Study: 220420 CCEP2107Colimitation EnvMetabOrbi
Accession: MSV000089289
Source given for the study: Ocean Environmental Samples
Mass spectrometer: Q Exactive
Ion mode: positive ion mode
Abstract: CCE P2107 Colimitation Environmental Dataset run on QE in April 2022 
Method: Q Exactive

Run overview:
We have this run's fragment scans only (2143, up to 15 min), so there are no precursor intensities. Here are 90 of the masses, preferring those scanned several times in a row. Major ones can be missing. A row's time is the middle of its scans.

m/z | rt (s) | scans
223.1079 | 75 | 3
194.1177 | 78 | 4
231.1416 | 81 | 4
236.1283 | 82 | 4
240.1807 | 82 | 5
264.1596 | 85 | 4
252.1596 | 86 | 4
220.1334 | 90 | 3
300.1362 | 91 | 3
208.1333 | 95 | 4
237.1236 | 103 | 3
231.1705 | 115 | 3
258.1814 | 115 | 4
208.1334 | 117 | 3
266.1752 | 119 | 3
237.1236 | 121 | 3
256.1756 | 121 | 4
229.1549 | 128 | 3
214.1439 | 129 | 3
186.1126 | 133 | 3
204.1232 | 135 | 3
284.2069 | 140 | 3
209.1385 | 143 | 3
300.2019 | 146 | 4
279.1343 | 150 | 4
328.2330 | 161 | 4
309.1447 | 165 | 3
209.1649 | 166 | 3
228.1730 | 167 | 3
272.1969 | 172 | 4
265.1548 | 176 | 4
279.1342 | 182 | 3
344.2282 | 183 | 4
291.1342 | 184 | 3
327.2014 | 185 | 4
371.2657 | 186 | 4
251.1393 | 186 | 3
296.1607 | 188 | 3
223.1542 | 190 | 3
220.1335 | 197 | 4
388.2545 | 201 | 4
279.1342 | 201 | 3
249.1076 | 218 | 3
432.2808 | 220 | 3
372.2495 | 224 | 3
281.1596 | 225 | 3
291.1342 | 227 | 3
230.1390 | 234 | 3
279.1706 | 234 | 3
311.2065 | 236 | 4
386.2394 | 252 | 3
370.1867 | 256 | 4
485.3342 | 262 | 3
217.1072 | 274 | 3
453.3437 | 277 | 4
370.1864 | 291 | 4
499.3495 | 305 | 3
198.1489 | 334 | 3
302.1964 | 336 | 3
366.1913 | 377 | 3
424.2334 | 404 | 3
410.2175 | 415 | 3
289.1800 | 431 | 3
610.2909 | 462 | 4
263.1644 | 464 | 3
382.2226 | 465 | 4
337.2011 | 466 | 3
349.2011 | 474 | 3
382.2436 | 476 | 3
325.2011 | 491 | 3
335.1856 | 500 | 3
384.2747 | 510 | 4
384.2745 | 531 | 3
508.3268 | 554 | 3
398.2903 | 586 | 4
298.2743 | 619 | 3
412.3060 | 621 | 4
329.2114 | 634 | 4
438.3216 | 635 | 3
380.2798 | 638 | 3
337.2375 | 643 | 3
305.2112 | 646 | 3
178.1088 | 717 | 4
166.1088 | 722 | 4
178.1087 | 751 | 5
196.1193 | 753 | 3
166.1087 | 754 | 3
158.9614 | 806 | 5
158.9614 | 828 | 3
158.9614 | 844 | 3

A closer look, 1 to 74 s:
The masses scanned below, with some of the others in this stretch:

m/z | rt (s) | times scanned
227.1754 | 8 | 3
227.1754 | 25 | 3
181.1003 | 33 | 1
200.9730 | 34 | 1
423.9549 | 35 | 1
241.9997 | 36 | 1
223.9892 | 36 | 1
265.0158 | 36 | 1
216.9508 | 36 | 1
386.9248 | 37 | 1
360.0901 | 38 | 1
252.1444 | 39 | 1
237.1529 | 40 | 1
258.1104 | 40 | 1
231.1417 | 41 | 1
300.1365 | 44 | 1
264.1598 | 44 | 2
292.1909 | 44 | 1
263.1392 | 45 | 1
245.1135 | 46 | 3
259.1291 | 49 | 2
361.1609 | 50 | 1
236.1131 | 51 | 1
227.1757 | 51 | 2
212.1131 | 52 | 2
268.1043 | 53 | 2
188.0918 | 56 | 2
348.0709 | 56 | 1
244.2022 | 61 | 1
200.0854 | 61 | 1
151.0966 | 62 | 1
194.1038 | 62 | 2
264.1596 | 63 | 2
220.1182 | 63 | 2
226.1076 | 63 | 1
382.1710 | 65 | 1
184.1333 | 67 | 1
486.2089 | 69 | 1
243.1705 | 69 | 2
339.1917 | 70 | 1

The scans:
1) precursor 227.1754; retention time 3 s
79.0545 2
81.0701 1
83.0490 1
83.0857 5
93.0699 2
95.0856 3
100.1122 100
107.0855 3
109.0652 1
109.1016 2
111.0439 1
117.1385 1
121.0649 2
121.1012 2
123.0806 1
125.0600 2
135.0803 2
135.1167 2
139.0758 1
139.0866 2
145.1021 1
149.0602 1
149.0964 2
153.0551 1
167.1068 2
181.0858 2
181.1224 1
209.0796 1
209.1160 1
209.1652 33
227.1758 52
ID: The ion is C12H23N2O2+. Confidence 1.00.
Peaks: 83.0857: C6H11+; 100.1122: C6H14N+; 209.1652: C12H21N2O+ loss of H2O; 227.1758: C12H23N2O2+ precursor

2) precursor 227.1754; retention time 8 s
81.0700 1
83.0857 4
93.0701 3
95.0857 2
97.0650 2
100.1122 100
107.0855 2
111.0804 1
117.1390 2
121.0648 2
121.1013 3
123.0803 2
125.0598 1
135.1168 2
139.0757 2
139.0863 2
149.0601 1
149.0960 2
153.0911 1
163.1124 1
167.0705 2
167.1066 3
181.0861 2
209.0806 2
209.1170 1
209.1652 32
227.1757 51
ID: The ion is C12H23N2O2+. Confidence 1.00.
Peaks: 83.0857: C6H11+; 100.1122: C6H14N+; 209.1652: C12H21N2O+ loss of H2O; 227.1757: C12H23N2O2+ precursor

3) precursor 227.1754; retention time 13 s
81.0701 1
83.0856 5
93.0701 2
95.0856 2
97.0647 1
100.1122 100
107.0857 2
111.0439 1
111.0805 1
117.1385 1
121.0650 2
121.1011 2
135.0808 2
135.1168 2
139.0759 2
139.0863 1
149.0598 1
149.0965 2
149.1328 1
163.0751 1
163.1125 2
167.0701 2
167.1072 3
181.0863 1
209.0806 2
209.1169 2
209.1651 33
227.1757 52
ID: The ion is C12H23N2O2+. Confidence 1.00.
Peaks: 83.0856: C6H11+; 100.1122: C6H14N+; 209.1651: C12H21N2O+ loss of H2O; 227.1757: C12H23N2O2+ precursor

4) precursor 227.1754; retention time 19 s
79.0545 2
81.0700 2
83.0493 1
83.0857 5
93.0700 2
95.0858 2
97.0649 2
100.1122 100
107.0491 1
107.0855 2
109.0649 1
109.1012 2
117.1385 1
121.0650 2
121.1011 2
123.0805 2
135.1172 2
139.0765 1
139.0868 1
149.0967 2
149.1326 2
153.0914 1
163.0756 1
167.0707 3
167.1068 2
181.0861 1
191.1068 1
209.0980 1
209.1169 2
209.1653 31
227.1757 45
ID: The ion is C12H23N2O2+. Confidence 1.00.
Peaks: 83.0857: C6H11+; 100.1122: C6H14N+; 209.1653: C12H21N2O+ loss of H2O; 227.1757: C12H23N2O2+ precursor

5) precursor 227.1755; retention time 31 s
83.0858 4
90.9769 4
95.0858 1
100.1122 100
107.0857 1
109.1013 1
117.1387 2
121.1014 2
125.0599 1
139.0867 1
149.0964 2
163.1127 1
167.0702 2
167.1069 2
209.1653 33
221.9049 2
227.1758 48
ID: The ion is C12H23N2O2+. Confidence 1.00.
Peaks: 83.0858: C6H11+; 100.1122: C6H14N+; 209.1653: C12H21N2O+ loss of H2O; 227.1758: C12H23N2O2+ precursor

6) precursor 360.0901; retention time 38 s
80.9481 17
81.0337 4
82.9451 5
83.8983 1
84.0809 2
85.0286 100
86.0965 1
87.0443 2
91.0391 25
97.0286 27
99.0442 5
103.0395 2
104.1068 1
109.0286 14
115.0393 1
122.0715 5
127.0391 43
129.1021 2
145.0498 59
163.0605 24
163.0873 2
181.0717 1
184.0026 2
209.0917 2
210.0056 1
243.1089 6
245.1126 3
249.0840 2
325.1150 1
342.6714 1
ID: Tentative formulas, best first: C18H18NO5S+ 0.54. Top candidate: [M+H]+ of C18H17NO5S. Assuming C18H18NO5S+: fragment formulas: 163.0605 C6H11O5+, 145.0498 C6H9O4+, 127.0391 C6H7O3+, 109.0286 C6H5O2+, 99.0442 C5H7O2+, 97.0286 C5H5O2+, 91.0391 C3H7O3+, 85.0286 C4H5O2+. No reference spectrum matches.

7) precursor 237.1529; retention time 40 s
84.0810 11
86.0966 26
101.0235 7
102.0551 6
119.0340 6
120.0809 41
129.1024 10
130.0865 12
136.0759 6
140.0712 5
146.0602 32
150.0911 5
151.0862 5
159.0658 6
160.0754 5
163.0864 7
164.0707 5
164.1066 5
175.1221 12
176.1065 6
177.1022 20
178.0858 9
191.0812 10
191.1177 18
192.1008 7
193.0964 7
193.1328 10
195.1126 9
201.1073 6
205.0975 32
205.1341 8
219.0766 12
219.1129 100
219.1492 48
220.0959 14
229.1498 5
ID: No confident formula. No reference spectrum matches.

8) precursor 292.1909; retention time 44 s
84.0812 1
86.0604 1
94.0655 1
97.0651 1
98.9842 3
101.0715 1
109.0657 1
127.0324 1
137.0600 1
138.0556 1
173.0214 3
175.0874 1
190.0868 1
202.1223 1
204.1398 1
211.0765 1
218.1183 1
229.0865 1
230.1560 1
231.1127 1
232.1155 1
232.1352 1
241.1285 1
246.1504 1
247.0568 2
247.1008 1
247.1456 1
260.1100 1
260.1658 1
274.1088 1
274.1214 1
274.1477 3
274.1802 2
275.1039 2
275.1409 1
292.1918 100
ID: Ion formula probably C17H26NO3+.

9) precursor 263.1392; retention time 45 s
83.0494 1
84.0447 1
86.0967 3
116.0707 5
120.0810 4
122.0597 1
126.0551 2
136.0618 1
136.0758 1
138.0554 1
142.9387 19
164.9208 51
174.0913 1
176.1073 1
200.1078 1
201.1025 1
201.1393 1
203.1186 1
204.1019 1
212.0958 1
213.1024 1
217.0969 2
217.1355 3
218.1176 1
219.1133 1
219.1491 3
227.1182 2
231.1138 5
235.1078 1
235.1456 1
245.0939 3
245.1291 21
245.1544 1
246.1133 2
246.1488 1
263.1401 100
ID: The ion is C14H19N2O3+. A better scan would help confirm this.

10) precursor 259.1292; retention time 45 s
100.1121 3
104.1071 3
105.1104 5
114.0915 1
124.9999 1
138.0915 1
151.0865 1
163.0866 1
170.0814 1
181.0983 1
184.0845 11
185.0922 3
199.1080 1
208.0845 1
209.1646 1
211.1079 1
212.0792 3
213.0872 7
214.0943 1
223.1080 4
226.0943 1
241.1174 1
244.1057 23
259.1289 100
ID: Ion C11H19N2O5+, likely [M+H]+ of C11H18N2O5; structure open. Confidence 0.98.
Structure candidates for C11H18N2O5 [M+H]+, most likely first: aplysiapalythine C, CN=C1CC(O)(CO)CC(NCC(=O)O)=C1OC, p=0.29; COC1=C(NC=C(O)CO)CC(O)(CO)CC1=N (in silico), p=0.06; something else, p=0.65
Peaks: 100.1121: C6H14N+; 104.1071: C5H14NO+; 114.0915: C6H12NO+; 151.0865: C8H11N2O+; 163.0866: C9H11N2O+; 170.0814: C8H12NO3+ loss of C3H7NO2; 184.0845: C8H12N2O3+•; 185.0922: C8H13N2O3+ loss of C3H6O2; 199.1080: C9H15N2O3+ loss of C2H4O2; 211.1079: C10H15N2O3+ loss of CH4O2; 212.0792: C9H12N2O4+•; 213.0872: C9H13N2O4+ loss of C2H6O; 223.1080: C11H15N2O3+ loss of 2 H2O; 244.1057: C10H16N2O5+•; 259.1289: C11H19N2O5+ precursor

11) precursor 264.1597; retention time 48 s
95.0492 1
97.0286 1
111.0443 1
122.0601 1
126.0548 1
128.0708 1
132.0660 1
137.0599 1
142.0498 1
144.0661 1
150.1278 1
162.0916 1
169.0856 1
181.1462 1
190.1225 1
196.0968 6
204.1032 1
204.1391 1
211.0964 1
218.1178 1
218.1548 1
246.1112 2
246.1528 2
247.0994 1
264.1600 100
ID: The ion is C15H22NO3+. Confidence 0.98.
Peaks: 95.0492: C6H7O+; 97.0286: C5H5O2+; 111.0443: C6H7O2+; 122.0601: C7H8NO+; 126.0548: C6H8NO2+; 128.0708: C6H10NO2+; 132.0660: C5H10NO3+; 137.0599: C8H9O2+; 142.0498: C6H8NO3+; 144.0661: C6H10NO3+; 150.1278: C10H16N+; 162.0916: C10H12NO+; 169.0856: C9H13O3+ loss of C6H9N; 190.1225: C12H16NO+ loss of C3H6O2; 196.0968: C10H14NO3+ loss of C5H8; 204.1391: C13H18NO+ loss of C2H4O2; 218.1178: C13H16NO2+ loss of C2H6O; 218.1548: C14H20NO+ loss of CH2O2; 264.1600: C15H22NO3+ precursor

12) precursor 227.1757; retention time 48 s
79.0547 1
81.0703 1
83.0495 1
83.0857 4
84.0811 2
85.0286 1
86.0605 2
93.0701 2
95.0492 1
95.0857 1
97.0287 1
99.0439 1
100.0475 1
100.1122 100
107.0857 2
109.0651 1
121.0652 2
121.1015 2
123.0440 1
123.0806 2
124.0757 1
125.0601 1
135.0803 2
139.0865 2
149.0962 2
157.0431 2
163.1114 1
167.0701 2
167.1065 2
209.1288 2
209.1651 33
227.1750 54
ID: The ion is C12H23N2O2+. Confidence 1.00.
Peaks: 83.0857: C6H11+; 100.1122: C6H14N+; 209.1651: C12H21N2O+ loss of H2O; 227.1750: C12H23N2O2+ precursor

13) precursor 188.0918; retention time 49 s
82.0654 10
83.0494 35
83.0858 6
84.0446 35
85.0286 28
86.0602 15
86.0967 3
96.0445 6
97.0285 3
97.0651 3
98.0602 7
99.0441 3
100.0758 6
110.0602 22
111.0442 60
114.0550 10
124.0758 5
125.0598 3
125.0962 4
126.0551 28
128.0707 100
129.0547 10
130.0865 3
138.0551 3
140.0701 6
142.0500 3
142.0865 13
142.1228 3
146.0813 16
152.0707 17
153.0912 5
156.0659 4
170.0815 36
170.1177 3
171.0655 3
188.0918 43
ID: The ion is C8H14NO4+. Confidence 1.00.
Peaks: 82.0654: C5H8N+; 83.0494: C5H7O+; 83.0858: C6H11+; 84.0446: C4H6NO+; 85.0286: C4H5O2+; 86.0602: C4H8NO+; 96.0445: C5H6NO+ loss of C3H8O3; 98.0602: C5H8NO+ loss of C3H6O3; 100.0758: C5H10NO+ loss of C3H4O3; 110.0602: C6H8NO+ loss of C2H6O3; 111.0442: C6H7O2+ loss of C2H7NO2; 114.0550: C5H8NO2+ loss of C3H6O2; 124.0758: C7H10NO+ loss of CH2O2 + H2O; 126.0551: C6H8NO2+ loss of C2H6O2; 128.0707: C6H10NO2+ loss of C2H4O2; 129.0547: C6H9O3+ loss of C2H5NO; 140.0701: C7H10NO2+ loss of CH4O2; 142.0865: C7H12NO2+ loss of CH2O2; 146.0813: C6H12NO3+ loss of C2H2O; 152.0707: C8H10NO2+ loss of 2 H2O; 156.0659: C7H10NO3+ loss of CH4O; 170.0815: C8H12NO3+ loss of H2O; 188.0918: C8H14NO4+ precursor

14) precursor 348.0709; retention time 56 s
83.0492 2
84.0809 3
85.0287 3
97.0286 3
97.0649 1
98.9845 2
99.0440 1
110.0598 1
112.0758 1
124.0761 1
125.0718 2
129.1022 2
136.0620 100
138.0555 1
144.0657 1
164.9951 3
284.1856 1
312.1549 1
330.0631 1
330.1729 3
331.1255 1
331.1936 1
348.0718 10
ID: Likely adenosine 5'-monophosphate, Nc1ncnc2c1ncn2C1OC(COP(=O)(O)O)C(O)C1O (C10H14N5O7P, [M+H]+). Confidence 0.77. Class: Purine nucleotides.
Structure candidates for C10H14N5O7P [M+H]+, most likely first: adenosine 5'-monophosphate, Nc1ncnc2c1ncn2C1OC(COP(=O)(O)O)C(O)C1O, p=0.77; 2'-Adenylic acid, Nc1ncnc2c1ncn2C1OC(CO)C(O)C1OP(=O)(O)O, p=0.05; 3'-AMP, Nc1ncnc2c1ncn2C1OC(CO)C(OP(=O)(O)O)C1O, p=0.04; 7-(5-O-phosphono-ribofuranosyl)-7H-purin-2-amine, N=c1nc2ncn(C3OC(COP(=O)(O)O)C(O)C3O)c2c[nH]1, p=0.03; something else, p=0.11
Peaks: 136.0620: C5H6N5+ protonated adenine; 348.0718: C10H15N5O7P+ precursor

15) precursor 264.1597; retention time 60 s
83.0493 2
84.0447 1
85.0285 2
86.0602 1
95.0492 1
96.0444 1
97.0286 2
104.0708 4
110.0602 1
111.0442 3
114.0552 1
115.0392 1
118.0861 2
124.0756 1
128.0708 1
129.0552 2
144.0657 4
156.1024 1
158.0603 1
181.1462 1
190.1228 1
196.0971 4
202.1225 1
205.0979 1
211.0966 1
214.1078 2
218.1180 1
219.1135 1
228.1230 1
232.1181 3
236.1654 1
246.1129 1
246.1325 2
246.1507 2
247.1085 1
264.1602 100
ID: Ion formula probably C15H22NO3+. Confidence 0.84.
Peaks: 83.0493: C5H7O+; 84.0447: C4H6NO+; 85.0285: C4H5O2+; 86.0602: C4H8NO+; 95.0492: C6H7O+; 96.0444: C5H6NO+; 97.0286: C5H5O2+; 104.0708: C4H10NO2+; 110.0602: C6H8NO+; 111.0442: C6H7O2+; 114.0552: C5H8NO2+; 115.0392: C5H7O3+; 118.0861: C5H12NO2+; 124.0756: C7H10NO+; 128.0708: C6H10NO2+; 129.0552: C6H9O3+; 144.0657: C6H10NO3+; 156.1024: C8H14NO2+; 190.1228: C12H16NO+ loss of C3H6O2; 196.0971: C10H14NO3+ loss of C5H8; 202.1225: C13H16NO+ loss of C2H6O2; 218.1180: C13H16NO2+ loss of C2H6O; 236.1654: C14H22NO2+ loss of CO; 264.1602: C15H22NO3+ precursor

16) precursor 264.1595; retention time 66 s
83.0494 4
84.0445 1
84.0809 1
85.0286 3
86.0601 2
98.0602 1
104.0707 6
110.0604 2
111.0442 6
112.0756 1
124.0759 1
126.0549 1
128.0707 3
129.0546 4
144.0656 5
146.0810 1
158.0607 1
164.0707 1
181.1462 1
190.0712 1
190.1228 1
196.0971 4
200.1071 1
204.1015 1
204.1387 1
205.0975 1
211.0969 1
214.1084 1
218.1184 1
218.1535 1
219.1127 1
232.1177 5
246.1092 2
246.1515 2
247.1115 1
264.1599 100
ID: The ion is C15H22NO3+. Confidence 1.00.
Peaks: 83.0494: C5H7O+; 84.0445: C4H6NO+; 84.0809: C5H10N+; 85.0286: C4H5O2+; 86.0601: C4H8NO+; 98.0602: C5H8NO+; 104.0707: C4H10NO2+; 110.0604: C6H8NO+; 111.0442: C6H7O2+; 112.0756: C6H10NO+; 124.0759: C7H10NO+; 126.0549: C6H8NO2+; 128.0707: C6H10NO2+; 129.0546: C6H9O3+; 144.0656: C6H10NO3+; 146.0810: C6H12NO3+; 164.0707: C9H10NO2+; 190.1228: C12H16NO+ loss of C3H6O2; 196.0971: C10H14NO3+ loss of C5H8; 200.1071: C13H14NO+; 204.1015: C12H14NO2+ loss of C3H8O; 204.1387: C13H18NO+ loss of C2H4O2; 218.1184: C13H16NO2+ loss of C2H6O; 218.1535: C14H20NO+ loss of CH2O2; 264.1599: C15H22NO3+ precursor

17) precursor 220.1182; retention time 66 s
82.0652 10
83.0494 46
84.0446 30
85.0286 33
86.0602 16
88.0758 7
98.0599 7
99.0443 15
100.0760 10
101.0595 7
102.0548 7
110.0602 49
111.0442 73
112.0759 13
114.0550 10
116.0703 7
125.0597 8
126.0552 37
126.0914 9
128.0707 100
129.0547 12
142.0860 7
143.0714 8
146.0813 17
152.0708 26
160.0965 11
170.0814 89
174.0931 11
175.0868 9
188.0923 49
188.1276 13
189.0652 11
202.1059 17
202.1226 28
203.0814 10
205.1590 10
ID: Ion C9H18NO5+, likely [M+H]+ of C9H17NO5; structure open. Confidence 0.98.
Peaks: 82.0652: C5H8N+; 83.0494: C5H7O+; 84.0446: C4H6NO+; 85.0286: C4H5O2+; 86.0602: C4H8NO+; 88.0758: C4H10NO+; 98.0599: C5H8NO+; 99.0443: C5H7O2+; 100.0760: C5H10NO+; 101.0595: C5H9O2+; 102.0548: C4H8NO2+; 110.0602: C6H8NO+; 111.0442: C6H7O2+; 112.0759: C6H10NO+; 114.0550: C5H8NO2+; 116.0703: C5H10NO2+; 125.0597: C7H9O2+; 126.0552: C6H8NO2+; 126.0914: C7H12NO+ loss of C2H6O4; 128.0707: C6H10NO2+ loss of C3H8O3; 129.0547: C6H9O3+ loss of C3H9NO2; 142.0860: C7H12NO2+ loss of C2H6O3; 143.0714: C7H11O3+ loss of C2H7NO2; 146.0813: C6H12NO3+ loss of C3H6O2; 152.0708: C8H10NO2+; 160.0965: C7H14NO3+ loss of C2H4O2; 170.0814: C8H12NO3+; 188.0923: C8H14NO4+ loss of CH4O

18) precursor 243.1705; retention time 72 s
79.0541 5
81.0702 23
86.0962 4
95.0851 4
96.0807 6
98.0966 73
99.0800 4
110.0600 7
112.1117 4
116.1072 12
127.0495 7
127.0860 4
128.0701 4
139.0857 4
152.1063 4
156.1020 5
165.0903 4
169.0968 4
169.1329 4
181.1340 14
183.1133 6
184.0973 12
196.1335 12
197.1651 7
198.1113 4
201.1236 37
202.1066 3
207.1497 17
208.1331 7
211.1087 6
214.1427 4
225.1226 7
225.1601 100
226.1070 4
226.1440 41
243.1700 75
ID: The ion is C12H23N2O3+. Confidence 0.99.
Peaks: 79.0541: C6H7+; 81.0702: C6H9+; 96.0807: C6H10N+; 98.0966: C6H12N+; 99.0800: C6H11O+; 110.0600: C6H8NO+; 116.1072: C6H14NO+; 127.0495: C5H7N2O2+; 127.0860: C6H11N2O+; 128.0701: C6H10NO2+; 156.1020: C8H14NO2+ loss of C4H9NO; 169.0968: C8H13N2O2+ loss of C4H10O; 181.1340: C10H17N2O+ loss of C2H6O2; 183.1133: C9H15N2O2+ loss of C3H8O; 184.0973: C9H14NO3+ loss of C3H9N; 196.1335: C11H18NO2+ loss of CH5NO; 197.1651: C11H21N2O+ loss of CH2O2; 201.1236: C9H17N2O3+ loss of C3H6; 207.1497: C12H19N2O+ loss of 2 H2O; 208.1331: C12H18NO2+ loss of H2O + NH3; 225.1601: C12H21N2O2+ loss of H2O; 226.1440: C12H20NO3+ loss of NH3; 243.1700: C12H23N2O3+ precursor

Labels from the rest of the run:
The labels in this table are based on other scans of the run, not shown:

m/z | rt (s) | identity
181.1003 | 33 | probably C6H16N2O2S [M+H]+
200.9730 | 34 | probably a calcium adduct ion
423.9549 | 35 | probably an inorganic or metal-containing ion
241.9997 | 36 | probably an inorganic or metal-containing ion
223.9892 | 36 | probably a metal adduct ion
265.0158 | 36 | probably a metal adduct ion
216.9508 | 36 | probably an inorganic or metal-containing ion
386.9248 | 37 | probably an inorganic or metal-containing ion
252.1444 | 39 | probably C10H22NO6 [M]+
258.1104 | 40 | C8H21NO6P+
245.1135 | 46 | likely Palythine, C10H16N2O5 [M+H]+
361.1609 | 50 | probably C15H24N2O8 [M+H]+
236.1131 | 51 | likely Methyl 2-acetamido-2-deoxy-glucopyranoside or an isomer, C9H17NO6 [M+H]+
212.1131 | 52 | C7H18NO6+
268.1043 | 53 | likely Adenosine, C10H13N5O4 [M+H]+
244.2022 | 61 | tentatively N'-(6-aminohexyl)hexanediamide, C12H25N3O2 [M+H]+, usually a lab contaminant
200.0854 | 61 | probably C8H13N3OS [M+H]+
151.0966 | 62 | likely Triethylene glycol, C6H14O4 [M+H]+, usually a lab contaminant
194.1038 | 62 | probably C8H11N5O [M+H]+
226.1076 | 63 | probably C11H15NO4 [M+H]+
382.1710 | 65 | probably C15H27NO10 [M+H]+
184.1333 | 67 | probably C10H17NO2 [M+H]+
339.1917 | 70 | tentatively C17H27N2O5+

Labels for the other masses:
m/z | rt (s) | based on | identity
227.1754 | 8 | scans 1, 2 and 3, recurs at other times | C12H23N2O2+ (perhaps background, or a peak's tail)
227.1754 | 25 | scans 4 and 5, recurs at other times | C12H23N2O2+ (perhaps background, or a peak's tail)
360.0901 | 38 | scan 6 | unlabelled
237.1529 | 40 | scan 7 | unlabelled
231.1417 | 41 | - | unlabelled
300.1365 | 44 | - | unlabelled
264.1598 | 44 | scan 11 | C15H22NO3+
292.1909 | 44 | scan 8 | tentatively C17H26NO3+
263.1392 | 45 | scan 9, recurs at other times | probably C14H19N2O3+ (perhaps background, or a peak's tail)
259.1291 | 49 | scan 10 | probably C11H18N2O5 [M+H]+
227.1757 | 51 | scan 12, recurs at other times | C12H23N2O2+ (perhaps background, or a peak's tail)
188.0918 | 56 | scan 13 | C8H14NO4+
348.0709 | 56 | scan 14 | likely adenosine 5'-monophosphate, C10H14N5O7P [M+H]+
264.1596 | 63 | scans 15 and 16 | tentatively C15H22NO3+
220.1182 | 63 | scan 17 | probably C9H17NO5 [M+H]+
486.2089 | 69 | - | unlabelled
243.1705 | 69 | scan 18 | C12H23N2O3+